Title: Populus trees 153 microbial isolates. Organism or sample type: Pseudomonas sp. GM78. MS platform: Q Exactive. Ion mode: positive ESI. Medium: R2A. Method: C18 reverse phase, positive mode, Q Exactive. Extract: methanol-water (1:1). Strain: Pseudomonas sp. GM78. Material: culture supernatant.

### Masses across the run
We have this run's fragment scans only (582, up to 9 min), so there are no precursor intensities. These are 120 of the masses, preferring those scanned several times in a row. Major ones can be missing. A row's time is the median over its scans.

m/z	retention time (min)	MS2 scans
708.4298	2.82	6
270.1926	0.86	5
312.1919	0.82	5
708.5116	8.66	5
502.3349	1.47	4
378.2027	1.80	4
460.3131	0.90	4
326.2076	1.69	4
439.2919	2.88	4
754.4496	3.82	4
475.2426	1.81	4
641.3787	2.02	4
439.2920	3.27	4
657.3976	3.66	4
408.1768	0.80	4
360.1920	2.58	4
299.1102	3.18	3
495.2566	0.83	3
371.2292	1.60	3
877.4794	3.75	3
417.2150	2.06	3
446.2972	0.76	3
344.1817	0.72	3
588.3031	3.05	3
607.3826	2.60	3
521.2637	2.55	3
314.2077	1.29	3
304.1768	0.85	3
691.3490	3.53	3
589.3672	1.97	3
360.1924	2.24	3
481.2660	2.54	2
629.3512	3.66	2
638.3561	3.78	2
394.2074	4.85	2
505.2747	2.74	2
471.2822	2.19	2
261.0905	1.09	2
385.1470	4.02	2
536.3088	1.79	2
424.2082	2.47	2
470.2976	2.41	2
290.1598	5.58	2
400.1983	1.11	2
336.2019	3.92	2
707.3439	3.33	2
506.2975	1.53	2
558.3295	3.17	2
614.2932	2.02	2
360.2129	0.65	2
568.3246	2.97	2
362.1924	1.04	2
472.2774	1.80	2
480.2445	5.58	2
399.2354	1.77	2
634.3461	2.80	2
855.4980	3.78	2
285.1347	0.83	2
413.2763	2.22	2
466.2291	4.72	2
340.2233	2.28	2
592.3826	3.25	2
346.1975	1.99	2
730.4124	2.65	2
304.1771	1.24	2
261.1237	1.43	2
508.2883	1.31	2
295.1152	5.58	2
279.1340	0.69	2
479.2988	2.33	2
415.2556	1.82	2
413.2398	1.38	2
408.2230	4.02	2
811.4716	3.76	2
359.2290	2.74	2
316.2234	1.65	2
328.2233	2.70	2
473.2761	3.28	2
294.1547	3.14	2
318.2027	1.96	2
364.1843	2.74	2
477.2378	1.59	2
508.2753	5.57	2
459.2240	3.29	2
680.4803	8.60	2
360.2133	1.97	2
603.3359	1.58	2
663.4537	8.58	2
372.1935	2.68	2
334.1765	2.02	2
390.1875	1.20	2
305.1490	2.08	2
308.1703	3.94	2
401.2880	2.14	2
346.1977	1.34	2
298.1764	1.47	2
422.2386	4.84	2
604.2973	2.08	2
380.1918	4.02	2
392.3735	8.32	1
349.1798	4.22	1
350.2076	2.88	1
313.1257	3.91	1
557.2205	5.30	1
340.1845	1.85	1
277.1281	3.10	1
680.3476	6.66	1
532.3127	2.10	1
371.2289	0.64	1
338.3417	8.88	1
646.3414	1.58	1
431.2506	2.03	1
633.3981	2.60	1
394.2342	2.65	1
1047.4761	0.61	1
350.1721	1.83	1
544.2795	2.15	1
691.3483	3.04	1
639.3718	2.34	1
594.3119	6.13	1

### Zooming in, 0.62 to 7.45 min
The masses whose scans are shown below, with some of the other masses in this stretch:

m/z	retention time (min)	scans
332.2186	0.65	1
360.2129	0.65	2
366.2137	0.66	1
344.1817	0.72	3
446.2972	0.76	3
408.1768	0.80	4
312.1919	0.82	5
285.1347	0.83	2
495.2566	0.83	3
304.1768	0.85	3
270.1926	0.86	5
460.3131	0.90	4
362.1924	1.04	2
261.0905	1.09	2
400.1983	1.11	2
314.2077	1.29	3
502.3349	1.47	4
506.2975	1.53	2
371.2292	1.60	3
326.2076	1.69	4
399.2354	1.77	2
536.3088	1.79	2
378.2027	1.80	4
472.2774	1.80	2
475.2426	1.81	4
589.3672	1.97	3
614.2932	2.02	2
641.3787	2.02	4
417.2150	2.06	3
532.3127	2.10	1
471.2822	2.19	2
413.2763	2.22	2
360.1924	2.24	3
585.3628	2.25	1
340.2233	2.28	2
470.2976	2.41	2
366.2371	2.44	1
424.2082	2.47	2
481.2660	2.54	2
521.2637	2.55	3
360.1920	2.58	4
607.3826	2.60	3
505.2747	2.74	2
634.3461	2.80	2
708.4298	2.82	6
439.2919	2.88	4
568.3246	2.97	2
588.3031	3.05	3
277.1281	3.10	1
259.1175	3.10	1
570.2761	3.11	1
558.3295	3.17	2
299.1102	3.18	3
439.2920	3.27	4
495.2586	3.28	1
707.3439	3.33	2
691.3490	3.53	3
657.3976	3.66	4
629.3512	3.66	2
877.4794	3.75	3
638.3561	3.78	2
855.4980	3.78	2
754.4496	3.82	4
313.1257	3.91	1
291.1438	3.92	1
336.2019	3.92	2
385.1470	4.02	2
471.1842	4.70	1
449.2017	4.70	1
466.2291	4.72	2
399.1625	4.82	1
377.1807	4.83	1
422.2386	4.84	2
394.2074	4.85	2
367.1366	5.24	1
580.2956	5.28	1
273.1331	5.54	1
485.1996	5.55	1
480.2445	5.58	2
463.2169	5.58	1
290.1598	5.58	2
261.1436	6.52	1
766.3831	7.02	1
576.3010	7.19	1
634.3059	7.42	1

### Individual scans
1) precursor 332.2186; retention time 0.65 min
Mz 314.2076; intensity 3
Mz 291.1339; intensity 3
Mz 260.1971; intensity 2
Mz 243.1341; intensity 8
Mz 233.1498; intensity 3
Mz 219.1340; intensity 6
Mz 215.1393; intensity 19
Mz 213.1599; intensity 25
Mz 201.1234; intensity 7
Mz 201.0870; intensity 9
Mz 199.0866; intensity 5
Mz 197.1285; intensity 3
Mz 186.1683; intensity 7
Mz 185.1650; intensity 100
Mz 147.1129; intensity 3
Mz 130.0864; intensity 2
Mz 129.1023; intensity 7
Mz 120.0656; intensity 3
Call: C15H30N3O5+; most likely C15H29N3O5 as [M+H]+. No structure assigned.
Assigned peaks:
m/z 243.1341 C11H19N2O4+ loss of C4H11NO
m/z 219.1340 C9H19N2O4+
m/z 215.1393 C10H19N2O3+
m/z 213.1599 C11H21N2O2+
m/z 201.1234 C9H17N2O3+
m/z 201.0870 C8H13N2O4+
m/z 185.1650 C10H21N2O+
m/z 129.1023 C6H13N2O+

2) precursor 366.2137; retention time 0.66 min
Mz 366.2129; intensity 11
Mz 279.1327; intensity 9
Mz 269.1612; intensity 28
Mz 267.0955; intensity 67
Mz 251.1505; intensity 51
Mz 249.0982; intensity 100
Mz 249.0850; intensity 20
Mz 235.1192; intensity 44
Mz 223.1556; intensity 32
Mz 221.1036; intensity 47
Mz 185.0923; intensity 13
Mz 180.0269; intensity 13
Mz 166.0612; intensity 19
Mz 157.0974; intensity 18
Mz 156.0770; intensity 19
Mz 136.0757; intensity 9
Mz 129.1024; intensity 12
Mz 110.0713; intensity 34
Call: C17H28N5O4+; most likely C17H27N5O4 as [M+H]+. No structure assigned.
Assigned peaks:
m/z 366.2129 C17H28N5O4+ (precursor)
m/z 269.1612 C12H21N4O3+ loss of C5H7NO
m/z 267.0955 C10H13N5O4+•
m/z 251.1505 C12H19N4O2+
m/z 249.0982 C11H13N4O3+
m/z 249.0850 C10H11N5O3+•
m/z 235.1192 C11H15N4O2+
m/z 223.1556 C11H19N4O+
m/z 221.1036 C10H13N4O2+
m/z 185.0923 C8H13N2O3+
m/z 166.0612 C7H8N3O2+
m/z 157.0974 C7H13N2O2+
m/z 156.0770 C6H10N3O2+
m/z 136.0757 C8H10NO+
m/z 129.1024 C6H13N2O+
m/z 110.0713 C5H8N3+

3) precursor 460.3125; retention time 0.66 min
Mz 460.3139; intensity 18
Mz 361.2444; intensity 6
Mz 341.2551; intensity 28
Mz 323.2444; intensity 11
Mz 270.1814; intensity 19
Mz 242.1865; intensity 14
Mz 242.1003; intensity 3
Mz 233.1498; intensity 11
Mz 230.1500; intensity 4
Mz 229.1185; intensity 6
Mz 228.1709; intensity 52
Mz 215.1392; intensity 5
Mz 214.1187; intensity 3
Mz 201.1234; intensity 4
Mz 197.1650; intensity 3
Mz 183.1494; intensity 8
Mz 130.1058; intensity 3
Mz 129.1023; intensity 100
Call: C21H42N5O6+; most likely C21H41N5O6 as [M+H]+. No structure assigned.
Assigned peaks:
m/z 460.3139 C21H42N5O6+ (precursor)
m/z 361.2444 C16H33N4O5+ loss of C5H9NO
m/z 341.2551 C17H33N4O3+
m/z 323.2444 C17H31N4O2+
m/z 270.1814 C13H24N3O3+
m/z 242.1865 C12H24N3O2+
m/z 233.1498 C10H21N2O4+
m/z 229.1185 C10H17N2O4+
m/z 228.1709 C11H22N3O2+
m/z 215.1392 C10H19N2O3+
m/z 183.1494 C10H19N2O+
m/z 129.1023 C6H13N2O+

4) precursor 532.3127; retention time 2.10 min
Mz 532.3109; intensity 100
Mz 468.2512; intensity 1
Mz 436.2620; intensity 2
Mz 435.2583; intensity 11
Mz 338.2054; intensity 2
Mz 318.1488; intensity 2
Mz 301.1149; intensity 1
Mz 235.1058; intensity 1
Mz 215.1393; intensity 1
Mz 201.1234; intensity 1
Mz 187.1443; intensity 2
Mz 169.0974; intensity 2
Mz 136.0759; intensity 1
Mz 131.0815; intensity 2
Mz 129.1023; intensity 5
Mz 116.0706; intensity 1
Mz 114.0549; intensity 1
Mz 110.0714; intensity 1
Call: By mass alone: 169.0974 C8H13N2O2+, 136.0759 C8H10NO+, 131.0815 C5H11N2O2+, 129.1023 C6H13N2O+, 116.0706 C5H10NO2+, 114.0549 C5H8NO2+, 110.0714 C5H8N3+.

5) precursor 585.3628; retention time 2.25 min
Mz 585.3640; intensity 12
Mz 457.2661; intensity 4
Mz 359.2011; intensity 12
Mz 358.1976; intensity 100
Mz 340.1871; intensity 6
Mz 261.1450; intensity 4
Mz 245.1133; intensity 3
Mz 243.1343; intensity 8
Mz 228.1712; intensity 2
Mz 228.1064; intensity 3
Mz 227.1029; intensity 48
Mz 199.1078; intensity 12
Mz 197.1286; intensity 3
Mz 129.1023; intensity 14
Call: Ion formula probably C27H49N6O8+.
Assigned peaks:
m/z 585.3640 C27H49N6O8+ (precursor)
m/z 457.2661 C21H37N4O7+
m/z 358.1976 C16H28N3O6+
m/z 340.1871 C16H26N3O5+
m/z 261.1450 C11H21N2O5+
m/z 243.1343 C11H19N2O4+
m/z 227.1029 C10H15N2O4+
m/z 199.1078 C9H15N2O3+
m/z 129.1023 C6H13N2O+

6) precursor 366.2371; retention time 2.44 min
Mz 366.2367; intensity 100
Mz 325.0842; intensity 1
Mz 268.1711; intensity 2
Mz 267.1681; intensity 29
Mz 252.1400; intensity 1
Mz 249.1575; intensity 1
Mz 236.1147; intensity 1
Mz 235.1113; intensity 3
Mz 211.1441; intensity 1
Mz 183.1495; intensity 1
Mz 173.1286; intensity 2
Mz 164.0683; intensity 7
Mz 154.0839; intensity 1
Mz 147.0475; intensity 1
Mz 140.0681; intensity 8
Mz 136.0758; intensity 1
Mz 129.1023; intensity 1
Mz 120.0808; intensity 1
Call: C17H33N3NaO4+; most likely C17H33N3O4 as [M+Na]+. No structure assigned.
Assigned peaks:
m/z 366.2367 C17H33N3NaO4+ (precursor)
m/z 267.1681 C12H24N2NaO3+ loss of C5H9NO
m/z 249.1575 C12H22N2NaO2+
m/z 211.1441 C11H19N2O2+
m/z 173.1286 C8H17N2O2+
m/z 164.0683 C7H11NNaO2+
m/z 154.0839 C6H13NNaO2+
m/z 140.0681 C5H11NNaO2+
m/z 136.0758 C8H10NO+
m/z 120.0808 C8H10N+

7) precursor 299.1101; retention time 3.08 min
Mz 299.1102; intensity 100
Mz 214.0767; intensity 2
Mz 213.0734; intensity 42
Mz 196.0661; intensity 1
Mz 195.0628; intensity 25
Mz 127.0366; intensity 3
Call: [M+Na]+ of C12H20O7, probably 3R-[3R-(3R-Hydroxybutyryloxy)-butyryloxy)buteric acid, CC(O)CC(=O)OC(C)CC(=O)OC(C)CC(=O)O.
Assigned peaks:
m/z 299.1102 C12H20NaO7+ (precursor)
m/z 213.0734 C8H14NaO5+ loss of C4H6O2
m/z 195.0628 C8H12NaO4+
m/z 127.0366 C4H8NaO3+
Chance of each structure for C12H20O7 [M+Na]+:
0.71 3R-[3R-(3R-Hydroxybutyryloxy)-butyryloxy)buteric acid, CC(O)CC(=O)OC(C)CC(=O)OC(C)CC(=O)O
0.29 not listed

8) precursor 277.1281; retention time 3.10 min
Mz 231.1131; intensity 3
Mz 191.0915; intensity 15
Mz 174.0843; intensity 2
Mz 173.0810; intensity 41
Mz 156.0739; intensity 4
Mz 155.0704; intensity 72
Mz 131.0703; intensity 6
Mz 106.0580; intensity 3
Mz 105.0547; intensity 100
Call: Elutes with scan 7, and the two masses fit one molecule, C12H20O7, as [M+Na]+ there and [M+H]+ here. The ion is then C12H21O7+.
Assigned peaks:
m/z 191.0915 C8H15O5+ loss of C4H6O2
m/z 173.0810 C8H13O4+
m/z 155.0704 C8H11O3+
m/z 131.0703 C6H11O3+
m/z 105.0547 C4H9O3+

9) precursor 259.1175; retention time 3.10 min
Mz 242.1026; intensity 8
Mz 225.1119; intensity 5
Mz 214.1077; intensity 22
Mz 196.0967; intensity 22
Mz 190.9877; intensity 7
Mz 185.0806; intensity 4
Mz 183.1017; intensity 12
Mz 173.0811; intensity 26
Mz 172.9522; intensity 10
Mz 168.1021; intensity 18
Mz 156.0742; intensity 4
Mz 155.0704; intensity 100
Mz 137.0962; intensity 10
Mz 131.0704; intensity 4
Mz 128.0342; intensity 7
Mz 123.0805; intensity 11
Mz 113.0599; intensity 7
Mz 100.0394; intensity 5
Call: Ion formula C12H19O6+; adduct and structure open. Another ion of the same compound would help confirm this.
Assigned peaks:
m/z 185.0806 C9H13O4+ loss of C3H6O2
m/z 183.1017 C10H15O3+ loss of C2H4O3
m/z 173.0811 C8H13O4+ loss of C4H6O2
m/z 155.0704 C8H11O3+
m/z 137.0962 C9H13O+
m/z 131.0704 C6H11O3+
m/z 123.0805 C8H11O+
m/z 113.0599 C6H9O2+

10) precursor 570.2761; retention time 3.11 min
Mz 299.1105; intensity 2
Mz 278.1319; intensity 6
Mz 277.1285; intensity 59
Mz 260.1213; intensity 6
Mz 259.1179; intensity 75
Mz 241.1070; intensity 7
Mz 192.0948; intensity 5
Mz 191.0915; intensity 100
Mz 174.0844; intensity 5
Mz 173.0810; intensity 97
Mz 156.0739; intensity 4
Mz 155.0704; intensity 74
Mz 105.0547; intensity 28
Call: C24H44NO14+; most likely C12H20O7 as [2M+NH4]+. No structure assigned. Another ion of the same compound would help confirm this.
Assigned peaks:
m/z 277.1285 C12H21O7+
m/z 259.1179 C12H19O6+
m/z 241.1070 C12H17O5+
m/z 191.0915 C8H15O5+
m/z 173.0810 C8H13O4+
m/z 155.0704 C8H11O3+
m/z 105.0547 C4H9O3+

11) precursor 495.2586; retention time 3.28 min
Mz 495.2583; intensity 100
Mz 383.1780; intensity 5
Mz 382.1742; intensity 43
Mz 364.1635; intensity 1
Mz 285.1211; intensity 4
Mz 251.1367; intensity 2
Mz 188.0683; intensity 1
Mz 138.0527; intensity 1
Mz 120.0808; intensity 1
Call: C25H36N4NaO5+; most likely C25H36N4O5 as [M+Na]+. No structure assigned. Likely class: Polypeptides.
Assigned peaks:
m/z 495.2583 C25H36N4NaO5+ (precursor)
m/z 382.1742 C19H25N3NaO4+
m/z 285.1211 C14H18N2NaO3+
Chance of each structure for C25H36N4O5 [M+Na]+:
0.17 CCC(C)C(NC(=O)C1CCCN1C(=O)C(Cc1ccccc1)NC(=O)C1CCCN1)C(=O)O (in silico)
0.05 CC(C)CC(NC(=O)C1CCCN1C(=O)C(Cc1ccccc1)NC(=O)C1CCCN1)C(=O)O (in silico)
0.78 not listed

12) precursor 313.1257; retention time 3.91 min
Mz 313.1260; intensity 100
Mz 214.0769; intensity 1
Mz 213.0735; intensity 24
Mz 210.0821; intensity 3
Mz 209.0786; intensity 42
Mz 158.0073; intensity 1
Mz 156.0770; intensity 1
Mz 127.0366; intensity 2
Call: [M+Na]+ of C13H22O7; best candidate, uncertain: COC(=O)CC(C)OC(=O)CC(C)OC(=O)CC(C)O.
Assigned peaks:
m/z 313.1260 C13H22NaO7+ (precursor)
m/z 213.0735 C8H14NaO5+
m/z 209.0786 C9H14NaO4+
m/z 127.0366 C4H8NaO3+
Chance of each structure for C13H22O7 [M+Na]+:
0.61 COC(=O)CC(C)OC(=O)CC(C)OC(=O)CC(C)O
0.39 not listed

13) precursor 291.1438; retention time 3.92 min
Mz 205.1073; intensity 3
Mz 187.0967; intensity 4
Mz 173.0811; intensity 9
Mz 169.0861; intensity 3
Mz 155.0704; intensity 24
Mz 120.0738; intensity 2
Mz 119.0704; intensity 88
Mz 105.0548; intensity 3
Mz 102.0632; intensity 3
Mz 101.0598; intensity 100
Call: Elutes with scan 12, and the two masses fit one molecule, C13H22O7, as [M+Na]+ there and [M+H]+ here. So this ion is probably C13H23O7+.
Assigned peaks:
m/z 173.0811 C8H13O4+
m/z 155.0704 C8H11O3+
m/z 119.0704 C5H11O3+
m/z 101.0598 C5H9O2+
Chance of each structure for C13H22O7 [M+H]+:
0.31 COC(=O)CC(C)OC(=O)CC(C)OC(=O)CC(C)O
0.69 not listed

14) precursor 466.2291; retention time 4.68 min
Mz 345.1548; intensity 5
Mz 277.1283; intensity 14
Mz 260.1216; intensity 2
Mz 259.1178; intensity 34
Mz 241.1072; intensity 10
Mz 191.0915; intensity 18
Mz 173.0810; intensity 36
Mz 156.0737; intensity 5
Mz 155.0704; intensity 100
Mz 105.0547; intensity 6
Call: C20H36NO11+; most likely C20H32O11 as [M+NH4]+. No structure assigned. Likely class: Carboxylic acids and derivatives.
Assigned peaks:
m/z 345.1548 C16H25O8+
m/z 277.1283 C12H21O7+
m/z 259.1178 C12H19O6+
m/z 241.1072 C12H17O5+
m/z 191.0915 C8H15O5+
m/z 173.0810 C8H13O4+
m/z 155.0704 C8H11O3+
m/z 105.0547 C4H9O3+
Chance of each structure for C20H32O11 [M+NH4]+:
0.38 CC(O)CC(=O)OC(C)CC(=O)OC(C)CC(=O)OC(C)CC(=O)OC(C)CC(=O)O
0.62 not listed

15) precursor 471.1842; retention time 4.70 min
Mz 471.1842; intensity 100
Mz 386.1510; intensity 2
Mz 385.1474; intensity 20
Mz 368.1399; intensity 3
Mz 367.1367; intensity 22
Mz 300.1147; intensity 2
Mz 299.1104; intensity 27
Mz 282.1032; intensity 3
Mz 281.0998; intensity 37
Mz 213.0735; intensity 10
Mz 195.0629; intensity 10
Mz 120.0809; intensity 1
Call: Comes out with scan 14, and together they fit one molecule, C20H32O11, as [M+NH4]+ there and [M+Na]+ here. [M+Na]+ of C20H32O11, probably CC(O)CC(=O)OC(C)CC(=O)OC(C)CC(=O)OC(C)CC(=O)OC(C)CC(=O)O. Likely class: Carboxylic acids and derivatives.
Assigned peaks:
m/z 471.1842 C20H32NaO11+ (precursor)
m/z 385.1474 C16H26NaO9+ loss of C4H6O2
m/z 367.1367 C16H24NaO8+
m/z 299.1104 C12H20NaO7+
m/z 281.0998 C12H18NaO6+
m/z 213.0735 C8H14NaO5+
m/z 195.0629 C8H12NaO4+
Chance of each structure for C20H32O11 [M+Na]+:
0.78 CC(O)CC(=O)OC(C)CC(=O)OC(C)CC(=O)OC(C)CC(=O)OC(C)CC(=O)O
0.22 not listed

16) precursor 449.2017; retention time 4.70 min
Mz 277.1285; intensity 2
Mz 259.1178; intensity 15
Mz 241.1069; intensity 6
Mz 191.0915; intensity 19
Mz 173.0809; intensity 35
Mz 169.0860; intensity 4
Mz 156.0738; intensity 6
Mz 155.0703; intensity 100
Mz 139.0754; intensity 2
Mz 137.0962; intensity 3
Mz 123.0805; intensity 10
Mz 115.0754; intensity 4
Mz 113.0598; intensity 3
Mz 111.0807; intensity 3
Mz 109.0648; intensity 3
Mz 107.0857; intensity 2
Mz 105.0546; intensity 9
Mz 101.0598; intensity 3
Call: Elutes with scan 15, and the two masses fit one molecule, C20H32O11, as [M+Na]+ there and [M+H]+ here. That would make the ion C20H33O11+.
Assigned peaks:
m/z 259.1178 C12H19O6+
m/z 241.1069 C12H17O5+
m/z 191.0915 C8H15O5+
m/z 173.0809 C8H13O4+
m/z 155.0703 C8H11O3+
m/z 123.0805 C8H11O+
m/z 115.0754 C6H11O2+
m/z 105.0546 C4H9O3+

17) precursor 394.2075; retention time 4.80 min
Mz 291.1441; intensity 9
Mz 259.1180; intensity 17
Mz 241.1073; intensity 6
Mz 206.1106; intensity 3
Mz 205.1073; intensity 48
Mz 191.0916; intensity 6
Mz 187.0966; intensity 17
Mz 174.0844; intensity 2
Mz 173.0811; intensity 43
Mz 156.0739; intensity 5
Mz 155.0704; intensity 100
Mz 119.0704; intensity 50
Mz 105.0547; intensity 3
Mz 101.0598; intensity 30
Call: C17H32NO9+; most likely C17H28O9 as [M+NH4]+. No structure assigned. Likely class: Carboxylic acids and derivatives.
Assigned peaks:
m/z 291.1441 C13H23O7+
m/z 259.1180 C12H19O6+
m/z 205.1073 C9H17O5+
m/z 191.0916 C8H15O5+
m/z 187.0966 C9H15O4+
m/z 173.0811 C8H13O4+
m/z 155.0704 C8H11O3+
m/z 119.0704 C5H11O3+
m/z 101.0598 C5H9O2+

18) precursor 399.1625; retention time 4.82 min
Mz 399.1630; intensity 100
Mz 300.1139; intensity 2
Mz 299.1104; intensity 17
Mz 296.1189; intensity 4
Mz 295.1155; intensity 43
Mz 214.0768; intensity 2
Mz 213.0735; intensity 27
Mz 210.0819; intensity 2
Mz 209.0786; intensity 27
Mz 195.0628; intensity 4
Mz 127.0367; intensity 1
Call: Elutes with scan 17, and together they fit one molecule, C17H28O9, as [M+NH4]+ there and [M+Na]+ here. The ion is then C17H28NaO9+.
Assigned peaks:
m/z 399.1630 C17H28NaO9+ (precursor)
m/z 299.1104 C12H20NaO7+
m/z 295.1155 C13H20NaO6+
m/z 213.0735 C8H14NaO5+
m/z 209.0786 C9H14NaO4+
m/z 195.0628 C8H12NaO4+
Chance of each structure for C17H28O9 [M+Na]+:
0.20 COC(=O)CC(C)OC(=O)CC(C)OC(=O)CC(C)OC(=O)CC(C)O (in silico)
0.80 not listed

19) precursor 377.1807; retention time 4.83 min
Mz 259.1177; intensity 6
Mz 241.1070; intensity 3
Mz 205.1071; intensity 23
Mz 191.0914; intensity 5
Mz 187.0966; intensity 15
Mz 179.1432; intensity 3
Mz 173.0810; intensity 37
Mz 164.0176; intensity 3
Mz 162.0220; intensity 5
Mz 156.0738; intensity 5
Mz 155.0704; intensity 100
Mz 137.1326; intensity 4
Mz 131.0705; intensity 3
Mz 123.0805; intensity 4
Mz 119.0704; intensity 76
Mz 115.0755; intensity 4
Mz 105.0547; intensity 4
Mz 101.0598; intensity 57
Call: Appears at about the same time as scan 17, and the two masses fit one molecule, C17H28O9, as [M+NH4]+ there and [M+H]+ here. That would make the ion C17H29O9+.
Assigned peaks:
m/z 259.1177 C12H19O6+
m/z 205.1071 C9H17O5+
m/z 191.0914 C8H15O5+
m/z 187.0966 C9H15O4+
m/z 173.0810 C8H13O4+
m/z 155.0704 C8H11O3+
m/z 137.1326 C10H17+
m/z 119.0704 C5H11O3+
m/z 101.0598 C5H9O2+

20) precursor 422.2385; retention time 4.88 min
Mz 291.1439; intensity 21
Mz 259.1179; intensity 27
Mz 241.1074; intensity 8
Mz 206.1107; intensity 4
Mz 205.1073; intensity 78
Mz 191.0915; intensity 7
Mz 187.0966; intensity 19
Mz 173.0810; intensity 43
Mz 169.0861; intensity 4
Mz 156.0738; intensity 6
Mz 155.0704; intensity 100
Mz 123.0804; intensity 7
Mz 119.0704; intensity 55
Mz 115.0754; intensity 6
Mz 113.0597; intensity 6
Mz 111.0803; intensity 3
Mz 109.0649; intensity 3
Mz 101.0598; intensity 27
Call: C19H36NO9+; most likely C19H32O9 as [M+NH4]+. No structure assigned. Likely class: Carboxylic acids and derivatives.
Assigned peaks:
m/z 291.1439 C13H23O7+
m/z 259.1179 C12H19O6+
m/z 205.1073 C9H17O5+
m/z 191.0915 C8H15O5+
m/z 187.0966 C9H15O4+
m/z 173.0810 C8H13O4+
m/z 169.0861 C9H13O3+
m/z 155.0704 C8H11O3+
m/z 123.0804 C8H11O+
m/z 119.0704 C5H11O3+
m/z 115.0754 C6H11O2+
m/z 113.0597 C6H9O2+
m/z 101.0598 C5H9O2+

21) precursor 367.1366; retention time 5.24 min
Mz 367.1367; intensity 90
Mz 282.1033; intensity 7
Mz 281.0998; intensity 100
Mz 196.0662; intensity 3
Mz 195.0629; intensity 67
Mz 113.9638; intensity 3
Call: Ion formula C16H24NaO8+; adduct and structure open.
Assigned peaks:
m/z 367.1367 C16H24NaO8+ (precursor)
m/z 281.0998 C12H18NaO6+ loss of C4H6O2
m/z 195.0629 C8H12NaO4+

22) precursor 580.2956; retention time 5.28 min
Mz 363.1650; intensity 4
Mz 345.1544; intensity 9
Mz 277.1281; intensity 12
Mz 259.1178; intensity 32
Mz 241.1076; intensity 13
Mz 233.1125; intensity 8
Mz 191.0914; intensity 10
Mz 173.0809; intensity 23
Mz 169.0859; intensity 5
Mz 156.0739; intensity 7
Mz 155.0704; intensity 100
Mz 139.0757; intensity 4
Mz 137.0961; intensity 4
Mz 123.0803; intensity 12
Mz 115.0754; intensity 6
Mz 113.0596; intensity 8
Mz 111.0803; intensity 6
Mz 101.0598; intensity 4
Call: C26H46NO13+; most likely C26H42O13 as [M+NH4]+. No structure assigned. Likely class: Carboxylic acids and derivatives.
Assigned peaks:
m/z 363.1650 C16H27O9+
m/z 345.1544 C16H25O8+
m/z 277.1281 C12H21O7+
m/z 259.1178 C12H19O6+
m/z 241.1076 C12H17O5+
m/z 191.0914 C8H15O5+
m/z 173.0809 C8H13O4+
m/z 169.0859 C9H13O3+
m/z 155.0704 C8H11O3+
m/z 123.0803 C8H11O+
m/z 115.0754 C6H11O2+
m/z 113.0596 C6H9O2+
m/z 111.0803 C7H11O+
m/z 101.0598 C5H9O2+
Chance of each structure for C26H42O13 [M+NH4]+:
0.13 CCOC(=O)CC(C)OC(=O)CC(C)OC(=O)CC(C)OC(=O)CC(C)OC(=O)CC(C)OC(=O)CC(C)O (in silico)
0.87 not listed

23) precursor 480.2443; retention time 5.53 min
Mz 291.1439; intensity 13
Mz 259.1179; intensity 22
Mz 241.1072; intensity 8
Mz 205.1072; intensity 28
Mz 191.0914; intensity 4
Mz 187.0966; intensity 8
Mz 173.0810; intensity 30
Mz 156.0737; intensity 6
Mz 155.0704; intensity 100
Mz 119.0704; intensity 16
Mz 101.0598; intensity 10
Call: C21H38NO11+; most likely C21H34O11 as [M+NH4]+. No structure assigned. Likely class: Carboxylic acids and derivatives.
Assigned peaks:
m/z 291.1439 C13H23O7+
m/z 259.1179 C12H19O6+
m/z 241.1072 C12H17O5+
m/z 205.1072 C9H17O5+
m/z 191.0914 C8H15O5+
m/z 187.0966 C9H15O4+
m/z 173.0810 C8H13O4+
m/z 155.0704 C8H11O3+
m/z 119.0704 C5H11O3+
m/z 101.0598 C5H9O2+
Chance of each structure for C21H34O11 [M+NH4]+:
0.13 COC(=O)CC(C)OC(=O)CC(C)OC(=O)CC(C)OC(=O)CC(C)OC(=O)CC(C)O (in silico)
0.87 not listed

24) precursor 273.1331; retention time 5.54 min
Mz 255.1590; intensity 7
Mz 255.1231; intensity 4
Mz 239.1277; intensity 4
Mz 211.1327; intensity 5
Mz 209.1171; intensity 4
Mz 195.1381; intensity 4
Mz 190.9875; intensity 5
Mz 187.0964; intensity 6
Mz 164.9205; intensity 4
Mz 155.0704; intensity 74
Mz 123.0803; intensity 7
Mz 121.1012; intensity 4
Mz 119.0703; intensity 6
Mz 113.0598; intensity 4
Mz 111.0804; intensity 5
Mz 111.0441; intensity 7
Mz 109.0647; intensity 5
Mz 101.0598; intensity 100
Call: C13H21O6+; most likely C13H20O6 as [M+H]+. No structure assigned.
Assigned peaks:
m/z 211.1327 C12H19O3+ loss of CH2O3
m/z 187.0964 C9H15O4+ loss of C4H6O2
m/z 155.0704 C8H11O3+
m/z 123.0803 C8H11O+
m/z 119.0703 C5H11O3+
m/z 113.0598 C6H9O2+
m/z 111.0804 C7H11O+
m/z 111.0441 C6H7O2+
m/z 109.0647 C7H9O+
m/z 101.0598 C5H9O2+

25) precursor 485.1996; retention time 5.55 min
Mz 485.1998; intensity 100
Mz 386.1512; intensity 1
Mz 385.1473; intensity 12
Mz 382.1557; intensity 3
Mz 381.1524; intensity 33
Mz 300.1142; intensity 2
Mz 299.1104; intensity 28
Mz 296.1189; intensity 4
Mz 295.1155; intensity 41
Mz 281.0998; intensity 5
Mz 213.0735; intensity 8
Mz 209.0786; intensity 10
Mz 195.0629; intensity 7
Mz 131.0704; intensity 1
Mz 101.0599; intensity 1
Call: Elutes with scan 23, and together they fit one molecule, C21H34O11, as [M+NH4]+ there and [M+Na]+ here. The ion is then C21H34NaO11+.
Assigned peaks:
m/z 485.1998 C21H34NaO11+ (precursor)
m/z 385.1473 C16H26NaO9+
m/z 381.1524 C17H26NaO8+
m/z 299.1104 C12H20NaO7+
m/z 295.1155 C13H20NaO6+
m/z 281.0998 C12H18NaO6+
m/z 213.0735 C8H14NaO5+
m/z 209.0786 C9H14NaO4+
m/z 195.0629 C8H12NaO4+
Chance of each structure for C21H34O11 [M+Na]+:
0.23 COC(=O)CC(C)OC(=O)CC(C)OC(=O)CC(C)OC(=O)CC(C)OC(=O)CC(C)O (in silico)
0.77 not listed

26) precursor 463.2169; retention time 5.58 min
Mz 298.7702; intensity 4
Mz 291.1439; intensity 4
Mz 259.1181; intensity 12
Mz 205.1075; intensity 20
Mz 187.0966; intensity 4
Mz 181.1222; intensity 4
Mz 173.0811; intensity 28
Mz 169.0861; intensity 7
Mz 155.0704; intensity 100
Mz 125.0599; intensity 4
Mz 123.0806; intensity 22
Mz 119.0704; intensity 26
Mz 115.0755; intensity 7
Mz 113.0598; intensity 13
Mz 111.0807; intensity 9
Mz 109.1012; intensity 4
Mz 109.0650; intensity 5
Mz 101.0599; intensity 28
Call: Appears at about the same time as scan 23, and together they fit one molecule, C21H34O11, as [M+NH4]+ there and [M+H]+ here. So this ion is probably C21H35O11+.
Assigned peaks:
m/z 259.1181 C12H19O6+
m/z 205.1075 C9H17O5+
m/z 187.0966 C9H15O4+
m/z 173.0811 C8H13O4+
m/z 169.0861 C9H13O3+
m/z 155.0704 C8H11O3+
m/z 125.0599 C7H9O2+
m/z 123.0806 C8H11O+
m/z 119.0704 C5H11O3+
m/z 115.0755 C6H11O2+
m/z 113.0598 C6H9O2+
m/z 111.0807 C7H11O+
m/z 109.0650 C7H9O+
m/z 101.0599 C5H9O2+

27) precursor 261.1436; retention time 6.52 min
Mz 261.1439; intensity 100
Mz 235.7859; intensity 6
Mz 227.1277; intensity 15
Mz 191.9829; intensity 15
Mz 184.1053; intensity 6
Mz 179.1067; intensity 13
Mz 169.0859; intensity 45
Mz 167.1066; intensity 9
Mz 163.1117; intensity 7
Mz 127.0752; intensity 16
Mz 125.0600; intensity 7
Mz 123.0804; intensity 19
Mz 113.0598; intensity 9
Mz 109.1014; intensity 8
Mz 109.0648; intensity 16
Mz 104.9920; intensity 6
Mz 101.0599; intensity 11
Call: By mass alone: 127.0752 C7H11O2+, 125.0600 C7H9O2+, 123.0804 C8H11O+, 113.0598 C6H9O2+, 109.1014 C8H13+, 109.0648 C7H9O+, 101.0599 C5H9O2+. Ranked ion formulas (unconfirmed): C11H21N2O5+ 0.18.

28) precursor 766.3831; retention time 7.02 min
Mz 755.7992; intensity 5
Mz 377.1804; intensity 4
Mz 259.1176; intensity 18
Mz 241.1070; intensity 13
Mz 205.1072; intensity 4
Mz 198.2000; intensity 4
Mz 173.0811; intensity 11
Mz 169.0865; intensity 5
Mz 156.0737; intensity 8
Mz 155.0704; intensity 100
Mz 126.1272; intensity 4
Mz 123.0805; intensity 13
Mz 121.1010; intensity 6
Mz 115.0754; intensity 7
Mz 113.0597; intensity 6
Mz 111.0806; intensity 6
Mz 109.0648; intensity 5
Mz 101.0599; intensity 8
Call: By mass alone: 173.0811 C8H13O4+, 155.0704 C8H11O3+, 123.0805 C8H11O+, 121.1010 C9H13+, 115.0754 C6H11O2+, 113.0597 C6H9O2+, 111.0806 C7H11O+, 101.0599 C5H9O2+.

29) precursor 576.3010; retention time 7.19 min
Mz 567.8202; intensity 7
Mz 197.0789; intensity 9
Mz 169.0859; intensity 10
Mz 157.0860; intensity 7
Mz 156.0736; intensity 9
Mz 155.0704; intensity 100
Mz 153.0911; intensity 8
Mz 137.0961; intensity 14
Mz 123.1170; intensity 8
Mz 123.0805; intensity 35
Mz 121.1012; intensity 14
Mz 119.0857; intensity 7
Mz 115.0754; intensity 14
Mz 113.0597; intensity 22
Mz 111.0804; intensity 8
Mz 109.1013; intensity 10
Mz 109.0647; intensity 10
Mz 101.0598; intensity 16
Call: Ranked ion formulas (unconfirmed): C27H46NO12+ 0.53. Top candidate: [M+NH4]+ of C27H42O12. If C27H46NO12+: assigned product ions: 169.0859 C9H13O3+, 157.0860 C8H13O3+, 155.0704 C8H11O3+, 153.0911 C9H13O2+, 137.0961 C9H13O+, 123.1170 C9H15+, 123.0805 C8H11O+, 121.1012 C9H13+, 119.0857 C9H11+, 115.0754 C6H11O2+, 113.0597 C6H9O2+, 111.0804 C7H11O+, 109.1013 C8H13+, 109.0647 C7H9O+, 101.0598 C5H9O2+.

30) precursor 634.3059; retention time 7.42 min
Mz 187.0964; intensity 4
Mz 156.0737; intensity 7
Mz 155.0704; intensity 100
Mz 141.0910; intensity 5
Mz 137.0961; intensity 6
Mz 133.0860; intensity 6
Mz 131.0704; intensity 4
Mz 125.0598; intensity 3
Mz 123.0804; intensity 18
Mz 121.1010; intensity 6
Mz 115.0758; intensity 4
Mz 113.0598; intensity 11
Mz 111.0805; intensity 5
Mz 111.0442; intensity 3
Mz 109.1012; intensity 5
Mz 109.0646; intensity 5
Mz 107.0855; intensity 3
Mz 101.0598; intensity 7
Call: By mass alone: 155.0704 C8H11O3+, 137.0961 C9H13O+, 133.0860 C6H13O3+, 123.0804 C8H11O+, 121.1010 C9H13+, 113.0598 C6H9O2+, 101.0598 C5H9O2+. Ranked ion formulas (unconfirmed): C29H48NO14+ 0.45.

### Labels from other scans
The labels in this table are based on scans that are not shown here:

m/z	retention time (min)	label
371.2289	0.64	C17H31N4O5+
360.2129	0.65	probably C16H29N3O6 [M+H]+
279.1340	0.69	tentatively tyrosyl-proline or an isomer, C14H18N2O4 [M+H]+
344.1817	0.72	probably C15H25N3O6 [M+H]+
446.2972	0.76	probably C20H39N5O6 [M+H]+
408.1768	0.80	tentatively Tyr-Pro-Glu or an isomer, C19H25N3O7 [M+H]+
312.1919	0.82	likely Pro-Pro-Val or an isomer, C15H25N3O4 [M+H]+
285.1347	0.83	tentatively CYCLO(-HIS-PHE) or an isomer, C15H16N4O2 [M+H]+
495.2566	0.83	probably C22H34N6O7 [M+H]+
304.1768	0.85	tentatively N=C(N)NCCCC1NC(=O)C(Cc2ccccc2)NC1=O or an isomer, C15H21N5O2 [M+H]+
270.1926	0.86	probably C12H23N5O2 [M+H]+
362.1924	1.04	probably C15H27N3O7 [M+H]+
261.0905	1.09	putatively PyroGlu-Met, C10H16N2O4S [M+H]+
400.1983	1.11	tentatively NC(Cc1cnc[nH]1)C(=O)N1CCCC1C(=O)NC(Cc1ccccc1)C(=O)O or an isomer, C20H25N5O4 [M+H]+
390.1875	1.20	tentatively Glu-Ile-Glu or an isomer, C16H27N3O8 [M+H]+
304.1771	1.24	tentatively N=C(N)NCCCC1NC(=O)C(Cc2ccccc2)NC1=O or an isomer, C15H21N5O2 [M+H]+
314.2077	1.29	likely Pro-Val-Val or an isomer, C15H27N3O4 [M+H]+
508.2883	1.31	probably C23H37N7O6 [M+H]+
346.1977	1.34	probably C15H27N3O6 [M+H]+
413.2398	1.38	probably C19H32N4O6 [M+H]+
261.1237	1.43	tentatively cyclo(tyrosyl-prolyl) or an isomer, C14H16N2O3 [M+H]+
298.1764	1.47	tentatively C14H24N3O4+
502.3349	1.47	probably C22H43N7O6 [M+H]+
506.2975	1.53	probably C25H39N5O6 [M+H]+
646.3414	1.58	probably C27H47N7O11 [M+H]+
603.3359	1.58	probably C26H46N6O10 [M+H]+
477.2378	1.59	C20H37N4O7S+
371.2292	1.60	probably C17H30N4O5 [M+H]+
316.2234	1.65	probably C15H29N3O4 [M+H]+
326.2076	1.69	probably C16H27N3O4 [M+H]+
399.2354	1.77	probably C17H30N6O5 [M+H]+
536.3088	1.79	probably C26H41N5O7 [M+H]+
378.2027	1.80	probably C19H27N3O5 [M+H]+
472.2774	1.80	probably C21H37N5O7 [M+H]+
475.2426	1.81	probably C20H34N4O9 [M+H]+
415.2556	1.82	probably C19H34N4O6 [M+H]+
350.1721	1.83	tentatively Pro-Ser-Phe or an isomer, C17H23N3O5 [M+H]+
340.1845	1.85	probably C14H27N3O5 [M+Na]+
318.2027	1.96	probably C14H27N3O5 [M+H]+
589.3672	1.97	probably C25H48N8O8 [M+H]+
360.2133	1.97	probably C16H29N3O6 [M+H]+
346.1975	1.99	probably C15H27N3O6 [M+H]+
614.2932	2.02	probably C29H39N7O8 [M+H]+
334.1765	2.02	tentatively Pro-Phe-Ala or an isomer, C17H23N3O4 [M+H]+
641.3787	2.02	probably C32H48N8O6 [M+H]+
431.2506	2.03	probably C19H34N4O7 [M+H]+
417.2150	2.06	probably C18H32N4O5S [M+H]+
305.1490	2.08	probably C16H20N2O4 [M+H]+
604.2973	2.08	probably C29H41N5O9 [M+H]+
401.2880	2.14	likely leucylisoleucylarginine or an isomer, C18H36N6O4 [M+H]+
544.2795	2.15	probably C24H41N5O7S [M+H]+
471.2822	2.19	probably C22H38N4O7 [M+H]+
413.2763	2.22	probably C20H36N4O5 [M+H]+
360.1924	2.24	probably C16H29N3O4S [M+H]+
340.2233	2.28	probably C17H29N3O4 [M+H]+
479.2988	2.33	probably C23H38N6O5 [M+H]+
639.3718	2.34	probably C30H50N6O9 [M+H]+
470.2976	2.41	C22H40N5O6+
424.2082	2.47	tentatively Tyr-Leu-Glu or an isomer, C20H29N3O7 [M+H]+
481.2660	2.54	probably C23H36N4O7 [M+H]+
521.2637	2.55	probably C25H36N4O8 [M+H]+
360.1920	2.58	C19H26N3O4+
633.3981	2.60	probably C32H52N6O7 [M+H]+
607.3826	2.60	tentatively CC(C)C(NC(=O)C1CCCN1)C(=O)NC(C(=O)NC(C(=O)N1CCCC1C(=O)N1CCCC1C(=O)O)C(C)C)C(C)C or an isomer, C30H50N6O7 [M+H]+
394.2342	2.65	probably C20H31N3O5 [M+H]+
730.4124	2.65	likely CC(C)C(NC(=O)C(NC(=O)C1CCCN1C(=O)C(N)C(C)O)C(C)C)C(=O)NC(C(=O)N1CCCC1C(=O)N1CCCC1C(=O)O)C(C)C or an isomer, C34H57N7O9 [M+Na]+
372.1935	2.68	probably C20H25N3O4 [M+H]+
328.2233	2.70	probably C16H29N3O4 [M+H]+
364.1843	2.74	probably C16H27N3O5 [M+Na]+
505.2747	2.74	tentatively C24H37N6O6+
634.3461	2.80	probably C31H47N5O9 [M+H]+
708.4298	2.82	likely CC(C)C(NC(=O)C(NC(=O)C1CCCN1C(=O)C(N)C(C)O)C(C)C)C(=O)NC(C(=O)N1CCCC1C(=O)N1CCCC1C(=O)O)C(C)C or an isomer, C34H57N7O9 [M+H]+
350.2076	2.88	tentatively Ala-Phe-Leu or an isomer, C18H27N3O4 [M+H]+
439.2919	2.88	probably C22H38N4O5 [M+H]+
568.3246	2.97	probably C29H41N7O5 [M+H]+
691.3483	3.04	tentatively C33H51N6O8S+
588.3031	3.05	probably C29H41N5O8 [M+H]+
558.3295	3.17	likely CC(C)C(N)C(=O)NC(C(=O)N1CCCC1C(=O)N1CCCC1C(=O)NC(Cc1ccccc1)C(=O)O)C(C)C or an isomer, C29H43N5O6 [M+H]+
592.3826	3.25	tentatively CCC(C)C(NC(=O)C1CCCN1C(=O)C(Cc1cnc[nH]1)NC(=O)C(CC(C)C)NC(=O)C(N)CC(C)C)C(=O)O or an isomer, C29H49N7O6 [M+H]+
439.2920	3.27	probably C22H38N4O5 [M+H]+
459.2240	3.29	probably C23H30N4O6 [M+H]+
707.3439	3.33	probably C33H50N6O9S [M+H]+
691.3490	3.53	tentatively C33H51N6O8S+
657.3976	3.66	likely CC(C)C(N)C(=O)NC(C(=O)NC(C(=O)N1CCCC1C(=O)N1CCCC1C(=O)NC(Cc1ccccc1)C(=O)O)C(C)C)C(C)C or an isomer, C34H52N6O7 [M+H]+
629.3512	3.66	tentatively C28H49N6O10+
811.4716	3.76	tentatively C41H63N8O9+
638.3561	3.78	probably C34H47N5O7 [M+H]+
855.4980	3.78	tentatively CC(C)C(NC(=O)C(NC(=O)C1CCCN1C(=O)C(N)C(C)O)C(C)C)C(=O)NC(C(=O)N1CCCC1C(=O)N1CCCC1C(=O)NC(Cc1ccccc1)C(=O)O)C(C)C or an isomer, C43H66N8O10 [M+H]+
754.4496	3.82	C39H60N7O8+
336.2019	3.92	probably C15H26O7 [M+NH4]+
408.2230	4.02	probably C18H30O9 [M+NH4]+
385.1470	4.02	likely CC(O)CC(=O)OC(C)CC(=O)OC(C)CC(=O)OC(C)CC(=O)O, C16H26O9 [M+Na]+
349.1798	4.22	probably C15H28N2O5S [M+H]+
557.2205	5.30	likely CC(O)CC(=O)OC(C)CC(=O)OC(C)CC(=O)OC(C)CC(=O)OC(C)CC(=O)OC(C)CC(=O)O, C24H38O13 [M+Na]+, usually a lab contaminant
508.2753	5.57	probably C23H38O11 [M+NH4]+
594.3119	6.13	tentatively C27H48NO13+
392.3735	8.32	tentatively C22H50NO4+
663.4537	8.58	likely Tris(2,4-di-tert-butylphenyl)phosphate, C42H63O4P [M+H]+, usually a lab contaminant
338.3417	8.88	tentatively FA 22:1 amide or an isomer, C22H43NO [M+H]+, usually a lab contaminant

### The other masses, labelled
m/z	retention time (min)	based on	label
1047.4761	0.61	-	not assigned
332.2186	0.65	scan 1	probably C15H29N3O5 [M+H]+
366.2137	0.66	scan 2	probably C17H27N5O4 [M+H]+
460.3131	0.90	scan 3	probably C21H41N5O6 [M+H]+
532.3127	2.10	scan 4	not assigned
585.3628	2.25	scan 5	tentatively C27H49N6O8+
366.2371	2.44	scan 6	probably C17H33N3O4 [M+Na]+
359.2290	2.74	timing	probably [M+NH4]+ of the molecule that gives 364.1843 (C16H27N3O5)
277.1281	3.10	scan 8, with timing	probably [M+H]+ of the molecule that gives 299.1102 (C12H20O7)
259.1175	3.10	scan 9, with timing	probably [M+H-H2O]+ of the molecule that gives 570.2761 (C12H20O7)
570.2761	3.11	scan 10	probably C12H20O7 [2M+NH4]+
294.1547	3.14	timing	probably [M+NH4]+ of the molecule that gives 299.1102 (C12H20O7)
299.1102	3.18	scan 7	likely 3R-[3R-(3R-Hydroxybutyryloxy)-butyryloxy)buteric acid, C12H20O7 [M+Na]+
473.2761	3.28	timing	probably [M+H]+ of the molecule that gives 495.2586 (C25H36N4O5)
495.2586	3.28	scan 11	probably C25H36N4O5 [M+Na]+
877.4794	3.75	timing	probably [M+Na]+ of the molecule that gives 855.4980 (C43H66N8O10)
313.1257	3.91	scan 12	tentatively COC(=O)CC(C)OC(=O)CC(C)OC(=O)CC(C)O, C13H22O7 [M+Na]+
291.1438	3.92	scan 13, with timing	probably [M+H]+ of the molecule that gives 313.1257 (tentatively COC(=O)CC(C)OC(=O)CC(C)OC(=O)CC(C)O)
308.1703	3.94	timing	probably [M+NH4]+ of the molecule that gives 313.1257 (tentatively COC(=O)CC(C)OC(=O)CC(C)OC(=O)CC(C)O)
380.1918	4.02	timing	probably [M+NH4]+ of the molecule that gives 385.1470 (C16H26O9)
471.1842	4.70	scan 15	likely CC(O)CC(=O)OC(C)CC(=O)OC(C)CC(=O)OC(C)CC(=O)OC(C)CC(=O)O, C20H32O11 [M+Na]+
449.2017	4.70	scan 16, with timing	probably [M+H]+ of the molecule that gives 471.1842 (C20H32O11)
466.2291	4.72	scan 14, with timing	probably [M+NH4]+ of the molecule that gives 471.1842 (C20H32O11)
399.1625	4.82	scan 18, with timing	probably [M+Na]+ of the molecule that gives 377.1807 (C17H28O9)
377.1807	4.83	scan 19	probably C17H28O9 [M+H]+
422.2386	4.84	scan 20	probably C19H32O9 [M+NH4]+
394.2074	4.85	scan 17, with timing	probably [M+NH4]+ of the molecule that gives 377.1807 (C17H28O9)
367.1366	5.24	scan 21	C16H24NaO8+
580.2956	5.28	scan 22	probably C26H42O13 [M+NH4]+
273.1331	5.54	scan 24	probably C13H20O6 [M+H]+
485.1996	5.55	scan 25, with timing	probably [M+Na]+ of the molecule that gives 463.2169 (C21H34O11)
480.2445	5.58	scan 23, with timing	probably [M+NH4]+ of the molecule that gives 463.2169 (C21H34O11)
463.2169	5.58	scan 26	probably C21H34O11 [M+H]+
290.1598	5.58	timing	probably [M+NH4]+ of the molecule that gives 273.1331 (C13H20O6)
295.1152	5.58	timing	probably [M+Na]+ of the molecule that gives 273.1331 (C13H20O6)
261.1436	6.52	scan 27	not assigned
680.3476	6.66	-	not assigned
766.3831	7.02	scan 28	not assigned
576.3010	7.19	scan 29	not assigned
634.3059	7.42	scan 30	not assigned
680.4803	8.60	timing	probably [M+NH4]+ of the molecule that gives 663.4537 (likely Tris(2,4-di-tert-butylphenyl)phosphate), usually a lab contaminant
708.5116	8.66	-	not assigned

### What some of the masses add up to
- At 2.74 min, 2 masses probably come from one molecule, C16H27N3O5: 364.1843 [M+Na]+ and 359.2290 [M+NH4]+.
- At 3.11 min, 2 masses probably come from one molecule, C12H20O7: 570.2761 [2M+NH4]+ and 259.1175 [M+H-H2O]+.
- At 3.18 min, 3 masses probably come from one molecule, likely 3R-[3R-(3R-Hydroxybutyryloxy)-butyryloxy)buteric acid (C12H20O7): 299.1102 [M+Na]+, 277.1281 [M+H]+ and 294.1547 [M+NH4]+.
- At 3.28 min, 2 masses probably come from one molecule, C25H36N4O5: 495.2586 [M+Na]+ and 473.2761 [M+H]+.
- At 3.78 min, 2 masses probably come from one molecule, tentatively CC(C)C(NC(=O)C(NC(=O)C1CCCN1C(=O)C(N)C(C)O)C(C)C)C(=O)NC(C(=O)N1CCCC1C(=O)N1CCCC1C(=O)NC(Cc1ccccc1)C(=O)O)C(C)C or an isomer (C43H66N8O10): 855.4980 [M+H]+ and 877.4794 [M+Na]+.
- At 3.91 min, 3 masses probably come from one molecule, tentatively COC(=O)CC(C)OC(=O)CC(C)OC(=O)CC(C)O (C13H22O7): 313.1257 [M+Na]+, 291.1438 [M+H]+ and 308.1703 [M+NH4]+.
- At 4.02 min, 2 masses probably come from one molecule, likely CC(O)CC(=O)OC(C)CC(=O)OC(C)CC(=O)OC(C)CC(=O)O (C16H26O9): 385.1470 [M+Na]+ and 380.1918 [M+NH4]+.
- At 4.70 min, 3 masses probably come from one molecule, likely CC(O)CC(=O)OC(C)CC(=O)OC(C)CC(=O)OC(C)CC(=O)OC(C)CC(=O)O (C20H32O11): 471.1842 [M+Na]+, 449.2017 [M+H]+ and 466.2291 [M+NH4]+.
- At 4.83 min, 3 masses probably come from one molecule, C17H28O9: 377.1807 [M+H]+, 399.1625 [M+Na]+ and 394.2074 [M+NH4]+.
- At 5.54 min, 3 masses probably come from one molecule, C13H20O6: 273.1331 [M+H]+, 295.1152 [M+Na]+ and 290.1598 [M+NH4]+.
- At 5.58 min, 3 masses probably come from one molecule, C21H34O11: 463.2169 [M+H]+, 485.1996 [M+Na]+ and 480.2445 [M+NH4]+.
- At 8.58 min, 2 masses probably come from one molecule, likely Tris(2,4-di-tert-butylphenyl)phosphate (C42H63O4P), usually a lab contaminant: 663.4537 [M+H]+ and 680.4803 [M+NH4]+.